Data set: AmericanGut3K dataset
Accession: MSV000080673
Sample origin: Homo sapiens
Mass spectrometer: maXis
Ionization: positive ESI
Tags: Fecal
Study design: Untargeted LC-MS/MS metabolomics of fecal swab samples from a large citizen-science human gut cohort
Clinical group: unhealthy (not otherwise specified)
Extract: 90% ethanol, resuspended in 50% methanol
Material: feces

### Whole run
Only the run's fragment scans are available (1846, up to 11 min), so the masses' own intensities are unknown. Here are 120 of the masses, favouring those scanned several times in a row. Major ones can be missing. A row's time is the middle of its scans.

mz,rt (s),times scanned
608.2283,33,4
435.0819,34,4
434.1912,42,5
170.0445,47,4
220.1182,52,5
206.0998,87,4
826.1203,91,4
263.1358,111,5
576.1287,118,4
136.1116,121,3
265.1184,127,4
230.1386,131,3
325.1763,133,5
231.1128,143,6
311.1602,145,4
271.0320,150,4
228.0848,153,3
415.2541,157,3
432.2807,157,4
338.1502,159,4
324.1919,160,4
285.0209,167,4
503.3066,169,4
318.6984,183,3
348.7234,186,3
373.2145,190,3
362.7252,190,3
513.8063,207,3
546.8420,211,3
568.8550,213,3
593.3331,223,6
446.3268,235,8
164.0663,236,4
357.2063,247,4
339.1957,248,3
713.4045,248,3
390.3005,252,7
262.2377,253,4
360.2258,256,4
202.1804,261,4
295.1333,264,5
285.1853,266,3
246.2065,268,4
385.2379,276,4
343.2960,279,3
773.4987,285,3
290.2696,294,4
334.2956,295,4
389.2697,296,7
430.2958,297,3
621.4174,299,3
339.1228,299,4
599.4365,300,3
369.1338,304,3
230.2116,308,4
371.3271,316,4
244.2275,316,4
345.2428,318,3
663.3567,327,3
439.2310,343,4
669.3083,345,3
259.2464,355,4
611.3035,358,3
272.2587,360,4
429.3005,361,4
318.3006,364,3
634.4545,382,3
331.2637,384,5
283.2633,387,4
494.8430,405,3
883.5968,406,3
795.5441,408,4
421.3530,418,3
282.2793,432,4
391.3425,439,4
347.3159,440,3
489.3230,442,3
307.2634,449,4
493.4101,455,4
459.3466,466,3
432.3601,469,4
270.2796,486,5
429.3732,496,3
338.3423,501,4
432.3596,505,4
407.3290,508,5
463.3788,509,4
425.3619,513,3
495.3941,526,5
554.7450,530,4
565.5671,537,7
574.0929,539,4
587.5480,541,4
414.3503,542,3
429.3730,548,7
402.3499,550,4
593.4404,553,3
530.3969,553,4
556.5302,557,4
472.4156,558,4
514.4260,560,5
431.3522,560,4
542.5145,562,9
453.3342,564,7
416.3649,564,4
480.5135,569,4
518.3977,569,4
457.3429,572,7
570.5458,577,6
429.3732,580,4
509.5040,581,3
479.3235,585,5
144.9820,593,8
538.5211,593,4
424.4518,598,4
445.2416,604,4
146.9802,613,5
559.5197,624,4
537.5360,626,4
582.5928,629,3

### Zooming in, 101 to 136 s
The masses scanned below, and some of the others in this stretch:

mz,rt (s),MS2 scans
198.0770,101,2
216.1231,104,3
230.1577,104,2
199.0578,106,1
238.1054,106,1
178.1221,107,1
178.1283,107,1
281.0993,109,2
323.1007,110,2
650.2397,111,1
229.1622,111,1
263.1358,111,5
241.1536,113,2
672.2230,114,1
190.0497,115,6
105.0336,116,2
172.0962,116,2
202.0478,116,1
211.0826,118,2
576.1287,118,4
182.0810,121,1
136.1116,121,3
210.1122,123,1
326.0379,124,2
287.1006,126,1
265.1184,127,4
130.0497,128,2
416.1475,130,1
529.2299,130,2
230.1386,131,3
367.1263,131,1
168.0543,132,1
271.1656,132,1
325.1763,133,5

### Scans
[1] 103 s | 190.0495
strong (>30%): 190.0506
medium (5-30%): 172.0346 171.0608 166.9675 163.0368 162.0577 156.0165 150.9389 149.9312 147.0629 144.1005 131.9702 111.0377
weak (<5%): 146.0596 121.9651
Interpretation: Ion formula C10H8NO3+; adduct and structure open. A better scan would help confirm this.

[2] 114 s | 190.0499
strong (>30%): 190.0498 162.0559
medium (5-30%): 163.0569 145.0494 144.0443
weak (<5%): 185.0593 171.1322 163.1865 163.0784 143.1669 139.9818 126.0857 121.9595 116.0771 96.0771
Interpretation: Tentatively Kynurenic acid, O=C(O)c1cc(=O)c2ccccc2[nH]1 (C10H7NO3, [M+H]+). A better scan would help confirm this. Estimated probability 0.60.
Possible structures for C10H7NO3 [M+H]+ (probability):
  0.60 Kynurenic acid, O=C(O)c1cc(=O)c2ccccc2[nH]1
  0.04 8-hydroxy-2-quinolinecarboxylic acid, O=C(O)c1ccc2cccc(O)c2n1
  0.36 none of these
Peaks:
  m/z 144.0443 C9H6NO+
  m/z 162.0559 C9H8NO2+
  m/z 190.0498 C10H8NO3+ (precursor)

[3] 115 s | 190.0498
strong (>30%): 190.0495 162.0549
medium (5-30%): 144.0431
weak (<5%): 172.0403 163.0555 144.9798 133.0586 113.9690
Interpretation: Tentatively Kynurenic acid, O=C(O)c1cc(=O)c2ccccc2[nH]1 (C10H7NO3, [M+H]+). A better scan would help confirm this. Estimated probability 0.54.
Possible structures for C10H7NO3 [M+H]+ (probability):
  0.54 Kynurenic acid, O=C(O)c1cc(=O)c2ccccc2[nH]1
  0.10 8-hydroxy-2-quinolinecarboxylic acid, O=C(O)c1ccc2cccc(O)c2n1
  0.36 none of these
Peaks:
  m/z 162.0549 C9H8NO2+
  m/z 190.0495 C10H8NO3+ (precursor)

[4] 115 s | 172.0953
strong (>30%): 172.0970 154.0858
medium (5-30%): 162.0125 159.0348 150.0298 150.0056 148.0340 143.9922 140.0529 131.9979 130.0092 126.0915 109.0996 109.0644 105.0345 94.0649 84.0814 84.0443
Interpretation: Fragments with one fitting formula: 126.0915 C7H12NO+, 94.0649 C6H8N+, 84.0443 C4H6NO+. Formula: undetermined. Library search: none.

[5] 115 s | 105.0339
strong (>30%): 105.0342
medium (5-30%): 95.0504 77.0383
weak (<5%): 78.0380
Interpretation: Ion formula C7H5O+; adduct and structure open. Estimated probability 0.90.
Peaks:
  m/z 77.0383 C6H5+
  m/z 105.0342 C7H5O+ (precursor)

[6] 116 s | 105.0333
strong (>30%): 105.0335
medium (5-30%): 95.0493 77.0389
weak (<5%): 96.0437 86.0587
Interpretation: Ion formula probably C7H5O+. A better scan would help confirm this.

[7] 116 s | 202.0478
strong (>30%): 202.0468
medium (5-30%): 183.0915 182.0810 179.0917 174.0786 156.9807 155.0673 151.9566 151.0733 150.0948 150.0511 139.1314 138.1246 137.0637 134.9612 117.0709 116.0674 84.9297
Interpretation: Ion formula C9H9NNaO3+; adduct and structure open. This ion alone may not settle the call.

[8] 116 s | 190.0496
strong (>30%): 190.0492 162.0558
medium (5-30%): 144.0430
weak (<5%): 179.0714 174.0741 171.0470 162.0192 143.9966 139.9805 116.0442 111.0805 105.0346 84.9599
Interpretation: Likely formula C10H7NO3 ([M+H]+, ion C10H8NO3+). A better scan would help confirm this. Estimated probability 0.93.
Possible structures for C10H7NO3 [M+H]+ (probability):
  0.45 Kynurenic acid, O=C(O)c1cc(=O)c2ccccc2[nH]1
  0.06 8-hydroxy-2-quinolinecarboxylic acid, O=C(O)c1ccc2cccc(O)c2n1
  0.49 none of these
Peaks:
  m/z 162.0558 C9H8NO2+
  m/z 190.0492 C10H8NO3+ (precursor)

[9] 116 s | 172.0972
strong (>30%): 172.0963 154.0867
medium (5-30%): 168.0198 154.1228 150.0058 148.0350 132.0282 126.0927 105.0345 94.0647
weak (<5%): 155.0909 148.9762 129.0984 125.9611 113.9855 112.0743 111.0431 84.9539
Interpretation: Likely formula C8H13NO3 ([M+H]+, ion C8H14NO3+).

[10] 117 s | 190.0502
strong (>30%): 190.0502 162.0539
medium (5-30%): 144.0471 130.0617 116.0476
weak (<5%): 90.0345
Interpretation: Tentatively Kynurenic acid, O=C(O)c1cc(=O)c2ccccc2[nH]1 (C10H7NO3, [M+H]+). Estimated probability 0.60. Class: Quinolines and derivatives. A better scan would help confirm this.
Possible structures for C10H7NO3 [M+H]+ (probability):
  0.60 Kynurenic acid, O=C(O)c1cc(=O)c2ccccc2[nH]1
  0.05 8-hydroxy-2-quinolinecarboxylic acid, O=C(O)c1ccc2cccc(O)c2n1
  0.35 none of these
Peaks:
  m/z 90.0345 C6H4N+
  m/z 162.0539 C9H8NO2+
  m/z 190.0502 C10H8NO3+ (precursor)

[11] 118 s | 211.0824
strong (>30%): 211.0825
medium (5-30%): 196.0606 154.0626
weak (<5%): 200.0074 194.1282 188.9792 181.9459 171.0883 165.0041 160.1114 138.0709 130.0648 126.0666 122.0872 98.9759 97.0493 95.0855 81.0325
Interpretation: Ion formula C8H11N4O3+; adduct and structure open.

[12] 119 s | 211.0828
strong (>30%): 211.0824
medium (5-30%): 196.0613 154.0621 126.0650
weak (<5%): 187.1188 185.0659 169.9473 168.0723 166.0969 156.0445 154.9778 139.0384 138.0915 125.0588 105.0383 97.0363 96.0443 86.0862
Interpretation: Ion formula C8H11N4O3+; adduct and structure open.

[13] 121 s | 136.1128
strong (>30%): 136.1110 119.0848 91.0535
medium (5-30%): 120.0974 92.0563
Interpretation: Ion formula C9H14N+; adduct and structure open. Estimated probability 1.00. Class: Benzene and substituted derivatives.
Peaks:
  m/z 91.0535 C7H7+
  m/z 119.0848 C9H11+
  m/z 136.1110 C9H14N+ (precursor)

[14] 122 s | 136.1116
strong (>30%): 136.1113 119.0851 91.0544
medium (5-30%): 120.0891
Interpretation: Ion formula C9H14N+; adduct and structure open. Estimated probability 1.00. Class: Benzene and substituted derivatives.
Peaks:
  m/z 91.0544 C7H7+
  m/z 119.0851 C9H11+
  m/z 136.1113 C9H14N+ (precursor)

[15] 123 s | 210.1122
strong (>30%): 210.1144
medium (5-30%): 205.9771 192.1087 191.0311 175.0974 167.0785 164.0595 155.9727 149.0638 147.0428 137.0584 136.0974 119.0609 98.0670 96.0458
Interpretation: Fragments with one fitting formula: 136.0974 C5H14NO3+. Formula: undetermined. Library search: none.

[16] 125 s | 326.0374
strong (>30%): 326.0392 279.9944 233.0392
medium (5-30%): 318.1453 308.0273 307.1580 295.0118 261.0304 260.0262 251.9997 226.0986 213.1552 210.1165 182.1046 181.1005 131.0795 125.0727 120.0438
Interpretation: Ion formula probably C11H12N5O3S2+.

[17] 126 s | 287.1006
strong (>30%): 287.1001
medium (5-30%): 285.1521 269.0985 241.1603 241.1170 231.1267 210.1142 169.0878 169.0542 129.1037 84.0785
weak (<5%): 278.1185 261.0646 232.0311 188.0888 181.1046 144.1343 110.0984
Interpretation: Ion formula C13H16N2NaO4+; adduct and structure open. This ion alone may not settle the call.

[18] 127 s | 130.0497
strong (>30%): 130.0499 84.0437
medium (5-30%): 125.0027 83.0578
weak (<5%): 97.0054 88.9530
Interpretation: Ion formula C5H8NO3+; adduct and structure open. May be an in-source fragment. Estimated probability 1.00.
Peaks:
  m/z 84.0437 C4H6NO+
  m/z 130.0499 C5H8NO3+ (precursor)

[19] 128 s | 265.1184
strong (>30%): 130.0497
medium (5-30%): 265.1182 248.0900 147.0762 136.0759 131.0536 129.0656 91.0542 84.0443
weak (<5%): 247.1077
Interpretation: [M+H]+ of Phenylacetylglutamine (C13H16N2O4); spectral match. C(CC(N)=O)C(NC(=O)Cc1ccccc1)C(=O)O. Compound class: Organic acids and derivatives / Carboxylic acids and derivatives.
Peaks:
  m/z 84.0443 C4H6NO+
  m/z 91.0542 C7H7+ benzyl/tropylium
  m/z 129.0656 C5H9N2O2+
  m/z 130.0497 C5H8NO3+
  m/z 136.0759 C8H10NO+
  m/z 147.0762 C5H11N2O3+
  m/z 247.1077 C13H15N2O3+
  m/z 265.1182 C13H17N2O4+ (precursor)

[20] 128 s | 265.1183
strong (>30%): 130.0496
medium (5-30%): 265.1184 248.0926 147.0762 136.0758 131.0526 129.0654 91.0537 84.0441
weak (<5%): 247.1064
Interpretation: [M+H]+ of Phenylacetylglutamine (C13H16N2O4); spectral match. NC(=O)CCC(NC(=O)Cc1ccccc1)C(=O)O Stereochemistry is not determined. Compound class: Carboxylic acids and derivatives.
Peaks:
  m/z 84.0441 C4H6NO+
  m/z 91.0537 C7H7+ benzyl/tropylium
  m/z 129.0654 C5H9N2O2+
  m/z 130.0496 C5H8NO3+
  m/z 136.0758 C8H10NO+
  m/z 147.0762 C5H11N2O3+
  m/z 248.0926 C13H14NO4+
  m/z 265.1184 C13H17N2O4+ (precursor)

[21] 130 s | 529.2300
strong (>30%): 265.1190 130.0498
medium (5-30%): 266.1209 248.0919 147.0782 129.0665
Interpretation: Elutes with scan 19, and together they fit one molecule, C13H16N2O4, as [M+H]+ there and [2M+H]+ here. So this ion is probably C26H33N4O8+.
Peaks:
  m/z 129.0665 C5H9N2O2+
  m/z 130.0498 C5H8NO3+
  m/z 248.0919 C13H14NO4+
  m/z 265.1190 C13H17N2O4+

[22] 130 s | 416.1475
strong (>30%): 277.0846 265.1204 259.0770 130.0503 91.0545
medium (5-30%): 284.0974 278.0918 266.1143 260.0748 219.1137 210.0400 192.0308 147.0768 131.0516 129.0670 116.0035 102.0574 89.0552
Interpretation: Fragments with one fitting formula: 147.0768 C5H11N2O3+, 130.0503 C5H8NO3+, 91.0545 C7H7+. Formula: undetermined. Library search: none.

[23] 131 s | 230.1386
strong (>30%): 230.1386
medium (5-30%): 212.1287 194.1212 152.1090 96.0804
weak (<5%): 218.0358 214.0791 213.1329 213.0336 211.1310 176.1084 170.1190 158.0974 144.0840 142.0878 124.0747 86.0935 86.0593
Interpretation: Ion formula C11H20NO4+; adduct and structure open.

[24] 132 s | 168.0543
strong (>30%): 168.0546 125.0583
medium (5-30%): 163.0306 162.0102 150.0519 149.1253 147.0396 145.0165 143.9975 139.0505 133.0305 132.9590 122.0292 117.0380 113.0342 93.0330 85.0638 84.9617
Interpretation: Fragments with one fitting formula: 139.0505 C6H7N2O2+, 113.0342 C4H5N2O2+. Formula: undetermined. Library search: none.

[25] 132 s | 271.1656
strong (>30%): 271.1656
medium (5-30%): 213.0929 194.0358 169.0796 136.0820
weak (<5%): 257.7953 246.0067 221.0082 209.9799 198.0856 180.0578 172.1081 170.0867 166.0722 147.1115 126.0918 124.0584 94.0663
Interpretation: Ion formula probably C13H23N2O4+. This ion alone may not settle the call.

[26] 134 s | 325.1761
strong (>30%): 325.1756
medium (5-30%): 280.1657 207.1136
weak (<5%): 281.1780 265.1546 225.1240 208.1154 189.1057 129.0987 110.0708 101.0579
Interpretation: Likely formula C16H24N2O5 ([M+H]+, ion C16H25N2O5+). A better scan would help confirm this. Estimated probability 0.77.
Peaks:
  m/z 207.1136 C11H15N2O2+
  m/z 225.1240 C11H17N2O3+
  m/z 265.1546 C14H21N2O3+
  m/z 325.1756 C16H25N2O5+ (precursor)

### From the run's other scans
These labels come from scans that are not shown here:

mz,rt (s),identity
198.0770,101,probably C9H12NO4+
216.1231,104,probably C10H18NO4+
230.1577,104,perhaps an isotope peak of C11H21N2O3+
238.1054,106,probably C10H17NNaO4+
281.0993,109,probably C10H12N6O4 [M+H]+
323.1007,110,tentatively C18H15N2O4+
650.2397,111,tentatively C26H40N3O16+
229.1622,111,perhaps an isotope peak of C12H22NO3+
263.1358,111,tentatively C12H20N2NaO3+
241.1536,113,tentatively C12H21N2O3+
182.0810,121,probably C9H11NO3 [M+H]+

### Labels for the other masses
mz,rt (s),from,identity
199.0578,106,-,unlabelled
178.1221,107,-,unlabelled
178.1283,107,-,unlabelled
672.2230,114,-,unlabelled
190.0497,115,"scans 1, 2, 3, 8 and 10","tentatively Kynurenic acid, C10H7NO3 [M+H]+"
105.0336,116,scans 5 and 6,C7H5O+
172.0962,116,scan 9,probably C8H13NO3 [M+H]+
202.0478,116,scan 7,probably C9H9NNaO3+
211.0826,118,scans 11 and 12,probably C8H11N4O3+
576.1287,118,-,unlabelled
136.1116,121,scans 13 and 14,C9H14N+
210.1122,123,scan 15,unlabelled
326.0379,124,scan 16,tentatively C11H12N5O3S2+
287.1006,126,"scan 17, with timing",probably [M+Na]+ of the molecule that gives 265.1184 (putatively Phenylacetylglutamine)
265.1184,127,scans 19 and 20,"putatively Phenylacetylglutamine, C13H16N2O4 [M+H]+"
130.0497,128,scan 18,C5H8NO3+
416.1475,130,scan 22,unlabelled
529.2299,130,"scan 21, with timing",probably [2M+H]+ of the molecule that gives 265.1184 (putatively Phenylacetylglutamine)
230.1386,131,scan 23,probably C11H20NO4+
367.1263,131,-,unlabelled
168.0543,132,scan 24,unlabelled
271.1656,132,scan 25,tentatively C13H23N2O4+
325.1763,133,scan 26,probably C16H24N2O5 [M+H]+

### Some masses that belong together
- At 127 s, 3 masses probably come from one molecule, putatively Phenylacetylglutamine (C13H16N2O4): 265.1184 [M+H]+, 287.1006 [M+Na]+ and 529.2299 [2M+H]+.